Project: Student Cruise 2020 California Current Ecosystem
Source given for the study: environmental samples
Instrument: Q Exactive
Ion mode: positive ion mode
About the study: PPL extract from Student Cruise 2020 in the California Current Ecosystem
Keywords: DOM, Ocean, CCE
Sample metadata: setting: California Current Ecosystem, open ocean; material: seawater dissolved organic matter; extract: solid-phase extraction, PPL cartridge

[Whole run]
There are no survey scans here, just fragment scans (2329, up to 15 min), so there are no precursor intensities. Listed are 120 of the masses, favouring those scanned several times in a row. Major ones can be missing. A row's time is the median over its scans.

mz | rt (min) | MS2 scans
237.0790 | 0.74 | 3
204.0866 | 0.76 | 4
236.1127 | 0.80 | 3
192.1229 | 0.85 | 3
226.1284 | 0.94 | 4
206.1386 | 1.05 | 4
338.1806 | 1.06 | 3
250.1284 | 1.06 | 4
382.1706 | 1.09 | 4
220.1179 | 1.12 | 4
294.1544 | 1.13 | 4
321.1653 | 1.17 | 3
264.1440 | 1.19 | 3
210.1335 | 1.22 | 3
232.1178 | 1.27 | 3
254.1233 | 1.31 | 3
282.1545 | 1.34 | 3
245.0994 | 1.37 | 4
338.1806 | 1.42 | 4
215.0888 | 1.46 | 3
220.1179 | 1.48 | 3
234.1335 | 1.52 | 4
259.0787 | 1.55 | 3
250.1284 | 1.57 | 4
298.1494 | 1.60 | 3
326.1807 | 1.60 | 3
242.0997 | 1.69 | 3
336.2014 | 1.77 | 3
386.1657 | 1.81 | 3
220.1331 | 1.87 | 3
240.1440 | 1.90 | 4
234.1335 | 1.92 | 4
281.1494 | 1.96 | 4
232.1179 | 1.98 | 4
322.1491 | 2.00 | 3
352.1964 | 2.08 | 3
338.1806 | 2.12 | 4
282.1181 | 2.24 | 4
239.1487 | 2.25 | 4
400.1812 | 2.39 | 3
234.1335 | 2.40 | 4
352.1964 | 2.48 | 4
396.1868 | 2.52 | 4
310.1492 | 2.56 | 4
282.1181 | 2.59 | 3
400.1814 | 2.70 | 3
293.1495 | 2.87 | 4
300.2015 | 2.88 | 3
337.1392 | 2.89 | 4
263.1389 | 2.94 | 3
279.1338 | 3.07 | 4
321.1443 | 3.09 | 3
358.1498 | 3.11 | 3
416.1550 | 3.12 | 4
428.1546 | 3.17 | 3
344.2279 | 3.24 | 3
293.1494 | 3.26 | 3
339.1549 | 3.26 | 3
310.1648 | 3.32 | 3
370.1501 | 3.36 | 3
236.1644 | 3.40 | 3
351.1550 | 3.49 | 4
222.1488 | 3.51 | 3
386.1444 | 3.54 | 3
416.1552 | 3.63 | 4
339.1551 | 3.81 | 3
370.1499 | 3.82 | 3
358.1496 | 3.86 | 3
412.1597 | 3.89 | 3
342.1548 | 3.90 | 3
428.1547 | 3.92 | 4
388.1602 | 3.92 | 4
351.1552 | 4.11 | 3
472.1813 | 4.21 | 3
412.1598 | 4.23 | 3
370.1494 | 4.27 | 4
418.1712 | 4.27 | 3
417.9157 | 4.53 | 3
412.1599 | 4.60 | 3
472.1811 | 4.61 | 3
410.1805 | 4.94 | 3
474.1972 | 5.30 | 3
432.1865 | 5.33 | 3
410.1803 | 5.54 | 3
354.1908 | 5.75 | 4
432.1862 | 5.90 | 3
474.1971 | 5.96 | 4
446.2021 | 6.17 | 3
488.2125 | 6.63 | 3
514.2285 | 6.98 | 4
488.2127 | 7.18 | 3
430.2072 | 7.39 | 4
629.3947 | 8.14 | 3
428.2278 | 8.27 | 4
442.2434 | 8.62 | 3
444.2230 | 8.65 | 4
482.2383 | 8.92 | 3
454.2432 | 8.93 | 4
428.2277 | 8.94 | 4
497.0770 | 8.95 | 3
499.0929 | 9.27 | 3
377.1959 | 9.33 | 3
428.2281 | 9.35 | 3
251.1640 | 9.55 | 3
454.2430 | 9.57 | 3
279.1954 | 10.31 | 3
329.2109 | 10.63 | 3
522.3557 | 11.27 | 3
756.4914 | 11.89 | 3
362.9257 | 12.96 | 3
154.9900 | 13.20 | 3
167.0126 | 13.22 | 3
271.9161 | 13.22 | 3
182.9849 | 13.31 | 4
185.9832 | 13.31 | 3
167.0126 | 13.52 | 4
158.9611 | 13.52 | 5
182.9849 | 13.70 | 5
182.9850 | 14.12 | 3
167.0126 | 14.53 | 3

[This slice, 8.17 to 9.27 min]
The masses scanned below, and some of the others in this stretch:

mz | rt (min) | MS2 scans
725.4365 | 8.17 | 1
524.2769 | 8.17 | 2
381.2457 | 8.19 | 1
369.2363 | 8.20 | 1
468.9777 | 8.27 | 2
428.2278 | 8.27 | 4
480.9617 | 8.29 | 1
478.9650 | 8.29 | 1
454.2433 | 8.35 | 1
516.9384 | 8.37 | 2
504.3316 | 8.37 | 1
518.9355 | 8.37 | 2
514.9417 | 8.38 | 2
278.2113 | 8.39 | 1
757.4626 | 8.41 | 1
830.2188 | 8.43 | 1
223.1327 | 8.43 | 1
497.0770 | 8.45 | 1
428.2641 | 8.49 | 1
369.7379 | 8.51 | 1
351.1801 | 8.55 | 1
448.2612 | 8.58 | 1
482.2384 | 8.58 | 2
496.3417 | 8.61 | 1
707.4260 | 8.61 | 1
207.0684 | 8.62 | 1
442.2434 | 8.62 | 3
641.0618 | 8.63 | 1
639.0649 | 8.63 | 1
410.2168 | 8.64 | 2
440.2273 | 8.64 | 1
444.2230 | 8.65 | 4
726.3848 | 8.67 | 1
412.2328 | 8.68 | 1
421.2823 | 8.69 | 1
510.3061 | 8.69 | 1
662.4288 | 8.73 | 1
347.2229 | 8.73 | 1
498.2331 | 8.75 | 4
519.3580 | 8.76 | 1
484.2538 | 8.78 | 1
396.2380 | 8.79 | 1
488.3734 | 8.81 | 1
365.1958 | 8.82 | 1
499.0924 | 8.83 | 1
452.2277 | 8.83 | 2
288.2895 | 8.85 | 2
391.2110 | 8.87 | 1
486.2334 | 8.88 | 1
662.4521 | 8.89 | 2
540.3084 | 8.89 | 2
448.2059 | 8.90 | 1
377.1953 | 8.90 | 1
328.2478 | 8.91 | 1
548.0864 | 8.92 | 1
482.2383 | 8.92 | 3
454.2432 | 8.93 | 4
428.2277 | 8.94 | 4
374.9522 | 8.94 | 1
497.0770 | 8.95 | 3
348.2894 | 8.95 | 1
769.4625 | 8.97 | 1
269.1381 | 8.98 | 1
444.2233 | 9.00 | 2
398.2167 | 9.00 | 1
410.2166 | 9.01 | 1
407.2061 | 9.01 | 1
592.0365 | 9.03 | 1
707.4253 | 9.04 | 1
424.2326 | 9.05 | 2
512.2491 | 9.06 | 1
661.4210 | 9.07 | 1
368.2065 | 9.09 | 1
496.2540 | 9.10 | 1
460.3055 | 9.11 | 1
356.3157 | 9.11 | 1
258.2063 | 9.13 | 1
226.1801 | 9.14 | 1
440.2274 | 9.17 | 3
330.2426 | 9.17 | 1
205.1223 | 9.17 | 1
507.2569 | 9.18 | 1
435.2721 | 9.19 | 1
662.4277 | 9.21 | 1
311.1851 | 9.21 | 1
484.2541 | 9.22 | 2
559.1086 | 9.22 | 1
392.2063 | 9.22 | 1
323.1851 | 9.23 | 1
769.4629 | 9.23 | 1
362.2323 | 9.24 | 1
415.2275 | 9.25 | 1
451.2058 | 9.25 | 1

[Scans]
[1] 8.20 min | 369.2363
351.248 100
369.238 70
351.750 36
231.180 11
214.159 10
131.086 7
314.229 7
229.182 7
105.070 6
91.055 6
Low-mass fragments fit 131.086 C10H11+, 105.070 C8H9+, 91.055 C7H7+. No confident formula. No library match.

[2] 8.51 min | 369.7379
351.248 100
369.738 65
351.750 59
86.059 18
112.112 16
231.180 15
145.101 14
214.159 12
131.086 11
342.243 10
Low-mass fragments fit 145.101 C11H13+, 131.086 C10H11+, 112.112 C7H14N+. No confident formula. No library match.

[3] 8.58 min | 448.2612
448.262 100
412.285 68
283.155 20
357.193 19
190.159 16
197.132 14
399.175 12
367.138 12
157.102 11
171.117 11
Precursor loses HCl to 412.285. Low-mass fragments fit 171.117 C13H15+, 157.102 C12H13+. No confident formula. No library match.

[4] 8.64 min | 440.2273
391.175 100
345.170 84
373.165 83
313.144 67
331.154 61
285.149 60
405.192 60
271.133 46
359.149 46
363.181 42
Likely formula C22H30O8 ([M+NH4]+, ion C22H34NO8+).
Annotated peaks:
  405.192 C22H29O7+ (H2O + NH3 lost)
  391.175 C21H27O7+
  373.165 C21H25O6+
  363.181 C20H27O6+ (C2H7NO2 lost)
  359.149 C20H23O6+
  345.170 C20H25O5+
  331.154 C19H23O5+
  313.144 C19H21O4+

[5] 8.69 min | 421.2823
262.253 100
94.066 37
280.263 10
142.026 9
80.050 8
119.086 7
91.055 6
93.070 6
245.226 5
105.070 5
Likely formula C20H41N2O5P ([M+H]+, ion C20H42N2O5P+).
Chance of each structure for C20H41N2O5P [M+H]+:
  0.16 CCCCCCCCCC=CCCC=CC(O)C(N)COP(=O)(O)OCCN (in silico)
  0.84 something else
Annotated peaks:
  280.263 C18H34NO+ (C2H8NO4P lost)
  262.253 C18H32N+
  245.226 C18H29+
  142.026 C2H9NO4P+
  119.086 C9H11+
  105.070 C8H9+
  94.066 C6H8N+
  93.070 C7H9+
  91.055 C7H7+
  80.050 C5H6N+

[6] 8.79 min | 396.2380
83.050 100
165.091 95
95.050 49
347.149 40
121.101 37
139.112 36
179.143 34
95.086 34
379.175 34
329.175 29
Composition C21H34NO6+; not identified further.
Annotated peaks:
  329.175 C20H25O4+
  179.143 C12H19O+
  165.091 C10H13O2+
  139.112 C9H15O+
  121.101 C9H13+
  95.086 C7H11+
  95.050 C6H7O+
  83.050 C5H7O+

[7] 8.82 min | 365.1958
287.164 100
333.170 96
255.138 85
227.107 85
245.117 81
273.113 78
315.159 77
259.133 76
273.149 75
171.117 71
Composition C20H29O6+; not identified further.
Annotated peaks:
  333.170 C19H25O5+ (CH4O lost)
  315.159 C19H23O4+
  287.164 C18H23O3+ (C2H6O3 lost)
  273.149 C17H21O3+ (C3H8O3 lost)
  259.133 C16H19O3+ (C4H10O3 lost)
  255.138 C17H19O2+
  245.117 C15H17O3+ (C5H12O3 lost)
  171.117 C13H15+ (C7H14O6 lost)

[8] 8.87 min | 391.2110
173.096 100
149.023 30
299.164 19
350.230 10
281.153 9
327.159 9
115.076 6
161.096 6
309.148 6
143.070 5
Likely formula C22H30O6 ([M+H]+, ion C22H31O6+).
Annotated peaks:
  173.096 C12H13O+
  161.096 C11H13O+
  149.023 C8H5O3+
  143.070 C7H11O3+
  115.076 C6H11O2+

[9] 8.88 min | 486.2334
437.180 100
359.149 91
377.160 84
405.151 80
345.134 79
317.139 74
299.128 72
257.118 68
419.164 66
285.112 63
Likely formula C23H32O10 ([M+NH4]+, ion C23H36NO10+).
Annotated peaks:
  437.180 C22H29O9+
  377.160 C20H25O7+
  359.149 C20H23O6+
  257.118 C16H17O3+

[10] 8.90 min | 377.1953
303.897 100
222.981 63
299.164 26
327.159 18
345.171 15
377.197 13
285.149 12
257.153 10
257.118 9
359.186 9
Composition C21H29O6+; not identified further. Possibly formed in the source. Much of the strong signal is not assigned to this ion.

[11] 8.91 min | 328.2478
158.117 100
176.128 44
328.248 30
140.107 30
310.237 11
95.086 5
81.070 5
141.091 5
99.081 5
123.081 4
Level 3: C18H33NO4 | [M+H]+ | CC(C)CC1NC(=O)CCCCCCCC(C)OC(=O)CC1O or isomer.
Annotated peaks:
  328.248 C18H34NO4+ precursor
  176.128 C8H18NO3+ (C10H16O lost)
  158.117 C8H16NO2+ (C10H18O2 lost)
  140.107 C8H14NO+ (C10H20O3 lost)
  123.081 C8H11O+

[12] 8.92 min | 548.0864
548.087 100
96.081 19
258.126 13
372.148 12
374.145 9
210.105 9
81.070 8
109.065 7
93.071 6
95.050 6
Low-mass fragments fit 109.065 C7H9O+, 96.081 C6H10N+, 95.050 C6H7O+, 81.070 C6H9+. Candidate ion formulas, none certain: C19H27NNaO12S2+, score 0.26. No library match.

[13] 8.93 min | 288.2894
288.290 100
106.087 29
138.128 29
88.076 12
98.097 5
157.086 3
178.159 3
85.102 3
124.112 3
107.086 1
Composition C17H38NO2+; not identified further.
Annotated peaks:
  288.290 C17H38NO2+ precursor
  85.102 C6H13+

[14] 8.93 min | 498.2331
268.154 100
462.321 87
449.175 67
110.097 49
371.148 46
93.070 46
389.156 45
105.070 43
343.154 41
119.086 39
Composition C24H36NO10+; not identified further. A better scan would help confirm this.
Annotated peaks:
  268.154 C14H22NO4+
  119.086 C9H11+
  105.070 C8H9+
  93.070 C7H9+

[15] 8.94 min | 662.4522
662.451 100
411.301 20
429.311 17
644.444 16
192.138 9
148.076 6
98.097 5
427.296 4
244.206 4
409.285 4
Ion formula probably C40H60N3O5+.
Annotated peaks:
  662.451 C40H60N3O5+ precursor
  644.444 C40H58N3O4+ (H2O lost)
  429.311 C26H41N2O3+
  427.296 C26H39N2O3+
  411.301 C26H39N2O2+
  409.285 C26H37N2O2+
  244.206 C17H26N+
  192.138 C12H18NO+
  148.076 C9H10NO+
  98.097 C6H12N+

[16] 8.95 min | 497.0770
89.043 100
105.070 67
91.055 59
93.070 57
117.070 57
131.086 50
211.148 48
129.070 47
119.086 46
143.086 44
Low-mass fragments fit 143.086 C11H11+, 131.086 C10H11+, 129.070 C10H9+, 119.086 C9H11+, 117.070 C9H9+, 105.070 C8H9+, 93.070 C7H9+, 91.055 C7H7+. Possible markers: 91.055 (benzyl or tropylium). No confident formula. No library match.

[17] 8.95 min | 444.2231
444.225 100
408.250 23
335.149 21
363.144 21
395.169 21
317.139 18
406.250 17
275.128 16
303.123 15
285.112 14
Likely calcium adduct ion: CaC18H39NO7Na+.

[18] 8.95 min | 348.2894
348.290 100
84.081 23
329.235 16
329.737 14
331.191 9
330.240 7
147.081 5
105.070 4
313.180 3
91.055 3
Ion formula probably C22H38NO2+.

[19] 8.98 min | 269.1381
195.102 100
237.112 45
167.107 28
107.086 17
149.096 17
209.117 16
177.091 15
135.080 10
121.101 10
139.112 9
Likely formula C14H20O5 ([M+H]+, ion C14H21O5+).
Annotated peaks:
  237.112 C13H17O4+ (CH4O lost)
  195.102 C11H15O3+ (C3H6O2 lost)
  177.091 C11H13O2+ (C3H8O3 lost)
  167.107 C10H15O2+ (C4H6O3 lost)
  149.096 C10H13O+ (C4H8O4 lost)
  139.112 C9H15O+ (C5H6O4 lost)
  135.080 C9H11O+ (C5H10O4 lost)
  121.101 C9H13+ (C5H8O5 lost)
  107.086 C8H11+ (C6H10O5 lost)

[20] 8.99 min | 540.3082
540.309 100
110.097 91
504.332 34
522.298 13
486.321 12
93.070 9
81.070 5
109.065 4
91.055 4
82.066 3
Precursor loses H2O to 522.298, HCl to 504.332. Low-mass fragments fit 110.097 C7H12N+, 93.070 C7H9+, 81.070 C6H9+. Candidate ion formulas, none certain: C29H47ClNO6+, score 0.15. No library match.

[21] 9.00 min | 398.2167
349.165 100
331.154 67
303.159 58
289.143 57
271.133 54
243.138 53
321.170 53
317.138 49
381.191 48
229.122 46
Likely formula C20H28O7 ([M+NH4]+, ion C20H32NO7+).
Annotated peaks:
  381.191 C20H29O7+ (NH3 lost)
  349.165 C19H25O6+
  331.154 C19H23O5+
  321.170 C18H25O5+ (C2H7NO2 lost)
  317.138 C18H21O5+
  303.159 C18H23O4+
  289.143 C17H21O4+
  271.133 C17H19O3+

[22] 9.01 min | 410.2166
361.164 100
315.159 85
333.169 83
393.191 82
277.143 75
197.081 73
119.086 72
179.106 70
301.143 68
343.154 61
Likely formula C21H28O7 ([M+NH4]+, ion C21H32NO7+).
Annotated peaks:
  393.191 C21H29O7+ (NH3 lost)
  343.154 C20H23O5+
  315.159 C19H23O4+
  301.143 C18H21O4+
  277.143 C16H21O4+ (C5H11NO3 lost)
  197.081 C10H13O4+
  179.106 C11H15O2+
  119.086 C9H11+

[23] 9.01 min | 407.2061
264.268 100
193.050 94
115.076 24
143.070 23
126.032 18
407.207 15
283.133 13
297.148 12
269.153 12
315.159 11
Likely formula C22H30O7 ([M+H]+, ion C22H31O7+).
Annotated peaks:
  407.207 C22H31O7+ precursor
  269.153 C18H21O2+ (C4H10O5 lost)
  193.050 C10H9O4+
  143.070 C7H11O3+
  126.032 C6H6O3+•
  115.076 C6H11O2+

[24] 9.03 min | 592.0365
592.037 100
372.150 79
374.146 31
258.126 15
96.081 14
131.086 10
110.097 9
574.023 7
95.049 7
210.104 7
Low-mass fragments fit 131.086 C10H11+, 110.097 C7H12N+, 96.081 C6H10N+, 95.049 C6H7O+. No confident formula. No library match.

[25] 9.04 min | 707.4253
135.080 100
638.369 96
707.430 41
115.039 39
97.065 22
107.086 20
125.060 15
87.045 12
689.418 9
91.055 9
Low-mass fragments fit 135.080 C9H11O+, 125.060 C7H9O2+, 115.039 C5H7O3+, 107.086 C8H11+, 97.065 C6H9O+, 91.055 C7H7+, 87.045 C4H7O2+. Candidate ion formulas, none certain: C41H59N2O8+, score 0.12. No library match.

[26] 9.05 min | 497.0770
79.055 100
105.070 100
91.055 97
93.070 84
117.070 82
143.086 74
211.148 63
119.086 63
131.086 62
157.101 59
Candidate ion formulas, none certain: C17H21O17+, score 0.88. Under C17H21O17+: peaks explained: 157.101 C12H13+, 143.086 C11H11+, 131.086 C10H11+, 119.086 C9H11+, 117.070 C9H9+, 105.070 C8H9+, 93.070 C7H9+, 91.055 C7H7+, 79.055 C6H7+. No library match.

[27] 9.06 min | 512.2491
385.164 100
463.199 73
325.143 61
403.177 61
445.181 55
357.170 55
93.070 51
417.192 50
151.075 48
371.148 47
Likely formula C25H34O10 ([M+NH4]+, ion C25H38NO10+).
Annotated peaks:
  463.199 C24H31O9+
  417.192 C23H29O7+
  403.177 C22H27O7+
  151.075 C9H11O2+
  93.070 C7H9+

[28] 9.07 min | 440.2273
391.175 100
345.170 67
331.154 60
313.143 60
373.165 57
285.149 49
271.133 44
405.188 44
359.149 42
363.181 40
Likely formula C22H30O8 ([M+NH4]+, ion C22H34NO8+).
Annotated peaks:
  391.175 C21H27O7+
  373.165 C21H25O6+
  363.181 C20H27O6+ (C2H7NO2 lost)
  345.170 C20H25O5+
  331.154 C19H23O5+
  313.143 C19H21O4+

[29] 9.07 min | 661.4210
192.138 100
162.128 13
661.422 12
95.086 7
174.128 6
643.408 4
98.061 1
Candidate ion formulas, none certain: C40H57N2O6+, score 0.69. If right, neutral C40H56N2O6, [M+H]+. Under C40H57N2O6+: peaks explained: 192.138 C12H18NO+, 174.128 C12H16N+, 162.128 C11H16N+, 95.086 C7H11+. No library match.

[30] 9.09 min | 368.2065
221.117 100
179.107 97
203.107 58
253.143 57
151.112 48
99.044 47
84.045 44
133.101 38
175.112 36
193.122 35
Composition C19H30NO6+; not identified further.
Annotated peaks:
  253.143 C14H21O4+ (C5H9NO2 lost)
  221.117 C13H17O3+ (C6H13NO3 lost)
  203.107 C13H15O2+ (C6H15NO4 lost)
  193.122 C12H17O2+ (C7H13NO4 lost)
  179.107 C11H15O2+ (C8H15NO4 lost)
  175.112 C12H15O+ (C7H15NO5 lost)
  151.112 C10H15O+
  133.101 C10H13+
  99.044 C5H7O2+

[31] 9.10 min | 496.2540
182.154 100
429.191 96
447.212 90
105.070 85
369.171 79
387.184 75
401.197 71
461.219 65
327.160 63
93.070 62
Composition C25H38NO9+; not identified further. A better scan would help confirm this.
Annotated peaks:
  461.219 C25H33O8+ (H2O + NH3 lost)
  429.191 C24H29O7+
  401.197 C23H29O6+
  369.171 C22H25O5+
  182.154 C11H20NO+
  105.070 C8H9+
  93.070 C7H9+

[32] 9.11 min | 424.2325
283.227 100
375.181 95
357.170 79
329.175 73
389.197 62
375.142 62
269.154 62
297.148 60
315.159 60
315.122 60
Comes out with scan 23, and the two masses fit one molecule, C22H30O7, as [M+H]+ there and [M+NH4]+ here. So this ion is probably C22H34NO7+.
Annotated peaks:
  389.197 C22H29O6+ (H2O + NH3 lost)
  375.181 C21H27O6+
  357.170 C21H25O5+
  329.175 C20H25O4+
  315.159 C19H23O4+
  297.148 C19H21O3+
  283.227 C17H31O3+ (C5H3NO4 lost)

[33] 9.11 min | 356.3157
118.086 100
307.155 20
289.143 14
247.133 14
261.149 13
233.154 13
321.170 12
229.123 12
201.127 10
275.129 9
Likely formula C21H41NO3 ([M+H]+, ion C21H42NO3+).

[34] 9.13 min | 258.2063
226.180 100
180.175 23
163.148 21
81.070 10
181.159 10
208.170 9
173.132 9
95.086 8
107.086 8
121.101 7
Likely formula C14H27NO3 ([M+H]+, ion C14H28NO3+). Class: Fatty Acyls.
Chance of each structure for C14H27NO3 [M+H]+:
  0.09 COC(=O)CCCCCCCCCCCC(N)=O (in silico)
  0.03 14-amino-14-oxotetradecanoic acid, NC(=O)CCCCCCCCCCCCC(=O)O (in silico)
  0.88 something else
Annotated peaks:
  226.180 C13H24NO2+ (CH4O lost)
  208.170 C13H22NO+
  181.159 C12H21O+ (C2H7NO2 lost)
  180.175 C12H22N+ (C2H6O3 lost)
  173.132 C13H17+
  163.148 C12H19+
  121.101 C9H13+
  107.086 C8H11+
  95.086 C7H11+ (C7H17NO3 lost)
  81.070 C6H9+ (C8H19NO3 lost)

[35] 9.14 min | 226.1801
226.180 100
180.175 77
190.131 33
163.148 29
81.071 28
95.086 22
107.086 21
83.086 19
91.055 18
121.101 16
Composition C13H24NO2+; not identified further.
Chance of each structure:
  0.09 13-amino-13-oxotridecanoic acid, NC(=O)CCCCCCCCCCCC(=O)O as [M+H-H2O]+ (in silico)
  0.03 azacyclotetradecane-2,14-dione, O=C1CCCCCCCCCCCC(=O)N1 as [M+H]+
  0.03 12-(methylamino)-12-oxododecanoic acid, CNC(=O)CCCCCCCCCCC(=O)O as [M+H-H2O]+
  0.85 something else
Annotated peaks:
  226.180 C13H24NO2+ precursor
  180.175 C12H22N+ (CH2O2 lost)
  163.148 C12H19+ (CH5NO2 lost)
  121.101 C9H13+ (C4H11NO2 lost)
  107.086 C8H11+ (C5H13NO2 lost)
  95.086 C7H11+ (C6H13NO2 lost)
  91.055 C7H7+
  83.086 C6H11+ (C7H13NO2 lost)
  81.071 C6H9+ (C7H15NO2 lost)

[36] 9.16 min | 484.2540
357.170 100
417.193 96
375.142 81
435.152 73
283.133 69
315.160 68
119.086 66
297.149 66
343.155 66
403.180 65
Ion formula probably C24H38NO9+.

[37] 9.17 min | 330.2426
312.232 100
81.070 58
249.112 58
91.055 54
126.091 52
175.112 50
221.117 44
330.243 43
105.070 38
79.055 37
Likely formula C21H31NO2 ([M+H]+, ion C21H32NO2+).
Annotated peaks:
  330.243 C21H32NO2+ precursor
  312.232 C21H30NO+ (H2O lost)
  175.112 C12H15O+ (C9H17NO lost)
  126.091 C7H12NO+
  105.070 C8H9+
  91.055 C7H7+
  81.070 C6H9+
  79.055 C6H7+

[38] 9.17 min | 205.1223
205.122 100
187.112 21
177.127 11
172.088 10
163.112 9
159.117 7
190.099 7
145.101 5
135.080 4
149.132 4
Composition C13H17O2+; not identified further.
Annotated peaks:
  205.122 C13H17O2+ precursor
  190.099 C12H14O2+•
  187.112 C13H15O+ (H2O lost)
  177.127 C12H17O+ (CO lost)
  172.088 C12H12O+•
  163.112 C11H15O+ (C2H2O lost)
  159.117 C12H15+ (CH2O2 lost)
  149.132 C11H17+ (C2O2 lost)
  145.101 C11H13+ (C2H4O2 lost)
  135.080 C9H11O+ (C4H6O lost)

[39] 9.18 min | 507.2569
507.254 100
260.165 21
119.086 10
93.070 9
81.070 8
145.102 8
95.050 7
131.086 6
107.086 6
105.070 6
Low-mass fragments fit 145.102 C11H13+, 131.086 C10H11+, 119.086 C9H11+, 107.086 C8H11+, 105.070 C8H9+, 95.050 C6H7O+, 93.070 C7H9+, 81.070 C6H9+. No confident formula. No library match.

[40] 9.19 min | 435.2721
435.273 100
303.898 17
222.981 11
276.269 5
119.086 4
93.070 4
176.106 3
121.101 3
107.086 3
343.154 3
Low-mass fragments fit 121.101 C9H13+, 119.086 C9H11+, 107.086 C8H11+, 93.070 C7H9+. No confident formula. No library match.

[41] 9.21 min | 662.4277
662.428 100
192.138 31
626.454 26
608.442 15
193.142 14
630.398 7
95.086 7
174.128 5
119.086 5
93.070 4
Precursor loses HCl to 626.454. Low-mass fragments fit 174.128 C12H16N+, 119.086 C9H11+, 95.086 C7H11+, 93.070 C7H9+. No confident formula. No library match.

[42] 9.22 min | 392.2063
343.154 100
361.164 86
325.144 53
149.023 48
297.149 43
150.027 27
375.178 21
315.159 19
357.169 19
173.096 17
Likely formula C21H26O6 ([M+NH4]+, ion C21H30NO6+).
Annotated peaks:
  343.154 C20H23O5+
  325.144 C20H21O4+
  315.159 C19H23O4+ (C2H7NO2 lost)
  297.149 C19H21O3+
  173.096 C12H13O+
  149.023 C8H5O3+

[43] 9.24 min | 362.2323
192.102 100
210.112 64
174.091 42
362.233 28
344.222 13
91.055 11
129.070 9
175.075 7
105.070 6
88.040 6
Likely formula C21H31NO4 ([M+H]+, ion C21H32NO4+).
Annotated peaks:
  362.233 C21H32NO4+ precursor
  344.222 C21H30NO3+ (H2O lost)
  210.112 C11H16NO3+ (C10H16O lost)
  192.102 C11H14NO2+ (C10H18O2 lost)
  175.075 C11H11O2+ (C10H21NO2 lost)
  174.091 C11H12NO+ (C10H20O3 lost)
  129.070 C10H9+
  105.070 C8H9+
  91.055 C7H7+
  88.040 C3H6NO2+

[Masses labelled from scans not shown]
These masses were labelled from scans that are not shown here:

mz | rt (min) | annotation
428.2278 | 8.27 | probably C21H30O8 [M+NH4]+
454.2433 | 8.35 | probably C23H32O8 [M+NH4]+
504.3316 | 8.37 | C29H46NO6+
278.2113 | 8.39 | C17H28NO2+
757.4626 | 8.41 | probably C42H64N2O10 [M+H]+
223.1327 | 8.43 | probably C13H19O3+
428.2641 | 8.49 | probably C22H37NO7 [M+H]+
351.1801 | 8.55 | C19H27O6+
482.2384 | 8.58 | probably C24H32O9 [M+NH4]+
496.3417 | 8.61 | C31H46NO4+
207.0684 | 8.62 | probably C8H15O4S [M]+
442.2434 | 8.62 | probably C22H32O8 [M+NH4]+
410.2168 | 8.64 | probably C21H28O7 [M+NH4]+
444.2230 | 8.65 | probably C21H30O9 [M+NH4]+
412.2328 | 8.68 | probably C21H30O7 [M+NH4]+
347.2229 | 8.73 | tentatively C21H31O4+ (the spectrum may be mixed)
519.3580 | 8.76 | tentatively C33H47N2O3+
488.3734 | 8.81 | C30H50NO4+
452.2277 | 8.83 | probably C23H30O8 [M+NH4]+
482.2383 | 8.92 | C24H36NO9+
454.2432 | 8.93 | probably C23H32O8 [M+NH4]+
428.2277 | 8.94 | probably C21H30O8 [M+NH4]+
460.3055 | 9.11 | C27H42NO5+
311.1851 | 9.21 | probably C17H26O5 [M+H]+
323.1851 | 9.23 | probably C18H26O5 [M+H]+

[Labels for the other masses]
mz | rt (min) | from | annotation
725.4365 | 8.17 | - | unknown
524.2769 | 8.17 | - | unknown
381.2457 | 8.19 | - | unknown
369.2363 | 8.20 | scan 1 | unknown
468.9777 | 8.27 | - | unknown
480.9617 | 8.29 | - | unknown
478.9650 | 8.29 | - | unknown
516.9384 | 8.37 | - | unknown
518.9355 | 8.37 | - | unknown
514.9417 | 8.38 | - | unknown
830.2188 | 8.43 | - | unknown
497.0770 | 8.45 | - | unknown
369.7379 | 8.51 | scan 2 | unknown
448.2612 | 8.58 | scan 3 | unknown
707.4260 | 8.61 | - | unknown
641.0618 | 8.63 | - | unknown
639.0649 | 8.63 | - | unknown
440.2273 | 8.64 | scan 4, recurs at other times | probably C22H30O8 [M+NH4]+ (perhaps background, or a peak's tail)
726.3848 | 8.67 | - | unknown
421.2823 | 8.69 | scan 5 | probably C20H41N2O5P [M+H]+
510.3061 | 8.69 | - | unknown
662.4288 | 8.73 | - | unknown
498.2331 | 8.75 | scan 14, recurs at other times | probably C24H36NO10+ (perhaps background, or a peak's tail)
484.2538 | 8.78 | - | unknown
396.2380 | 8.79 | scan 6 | C21H34NO6+
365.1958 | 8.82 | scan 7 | C20H29O6+
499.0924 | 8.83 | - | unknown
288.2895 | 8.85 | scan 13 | C17H38NO2+
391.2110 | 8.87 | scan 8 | probably C22H30O6 [M+H]+
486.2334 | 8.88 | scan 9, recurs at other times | probably C23H32O10 [M+NH4]+ (perhaps background, or a peak's tail)
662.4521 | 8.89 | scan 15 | tentatively C40H60N3O5+
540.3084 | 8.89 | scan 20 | unknown
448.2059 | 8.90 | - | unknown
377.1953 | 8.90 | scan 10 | probably C21H29O6+ (the spectrum may be mixed)
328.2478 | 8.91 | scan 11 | tentatively CC(C)CC1NC(=O)CCCCCCCC(C)OC(=O)CC1O or an isomer, C18H33NO4 [M+H]+
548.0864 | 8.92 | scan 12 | unknown
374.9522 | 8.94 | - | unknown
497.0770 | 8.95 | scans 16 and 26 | unknown
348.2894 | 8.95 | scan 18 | tentatively C22H38NO2+
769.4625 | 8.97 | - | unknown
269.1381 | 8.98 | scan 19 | probably C14H20O5 [M+H]+
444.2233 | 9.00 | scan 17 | probably a calcium adduct ion
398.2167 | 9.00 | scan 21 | probably C20H28O7 [M+NH4]+
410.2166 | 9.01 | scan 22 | probably C21H28O7 [M+NH4]+
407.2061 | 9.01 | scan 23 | probably C22H30O7 [M+H]+
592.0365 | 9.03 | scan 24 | unknown
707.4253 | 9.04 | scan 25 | unknown
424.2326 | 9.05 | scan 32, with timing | probably [M+NH4]+ of the molecule that gives 407.2061 (C22H30O7)
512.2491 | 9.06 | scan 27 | probably C25H34O10 [M+NH4]+
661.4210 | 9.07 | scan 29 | unknown
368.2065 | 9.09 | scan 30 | C19H30NO6+
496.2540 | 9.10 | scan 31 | probably C25H38NO9+
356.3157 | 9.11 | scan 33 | probably C21H41NO3 [M+H]+
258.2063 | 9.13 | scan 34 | probably C14H27NO3 [M+H]+
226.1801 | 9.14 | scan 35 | C13H24NO2+
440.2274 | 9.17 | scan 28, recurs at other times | probably C22H30O8 [M+NH4]+ (perhaps background, or a peak's tail)
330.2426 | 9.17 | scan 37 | probably C21H31NO2 [M+H]+
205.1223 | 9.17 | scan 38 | C13H17O2+
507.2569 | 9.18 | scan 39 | unknown
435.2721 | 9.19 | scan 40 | unknown
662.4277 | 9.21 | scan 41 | unknown
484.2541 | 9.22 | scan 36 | tentatively C24H38NO9+
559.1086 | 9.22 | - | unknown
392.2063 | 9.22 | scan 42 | probably C21H26O6 [M+NH4]+
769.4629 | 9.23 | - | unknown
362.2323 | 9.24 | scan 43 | probably C21H31NO4 [M+H]+
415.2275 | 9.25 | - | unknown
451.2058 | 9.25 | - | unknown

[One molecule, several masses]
- At 9.01 min, 2 masses probably come from one molecule, C22H30O7: 407.2061 [M+H]+ and 424.2326 [M+NH4]+.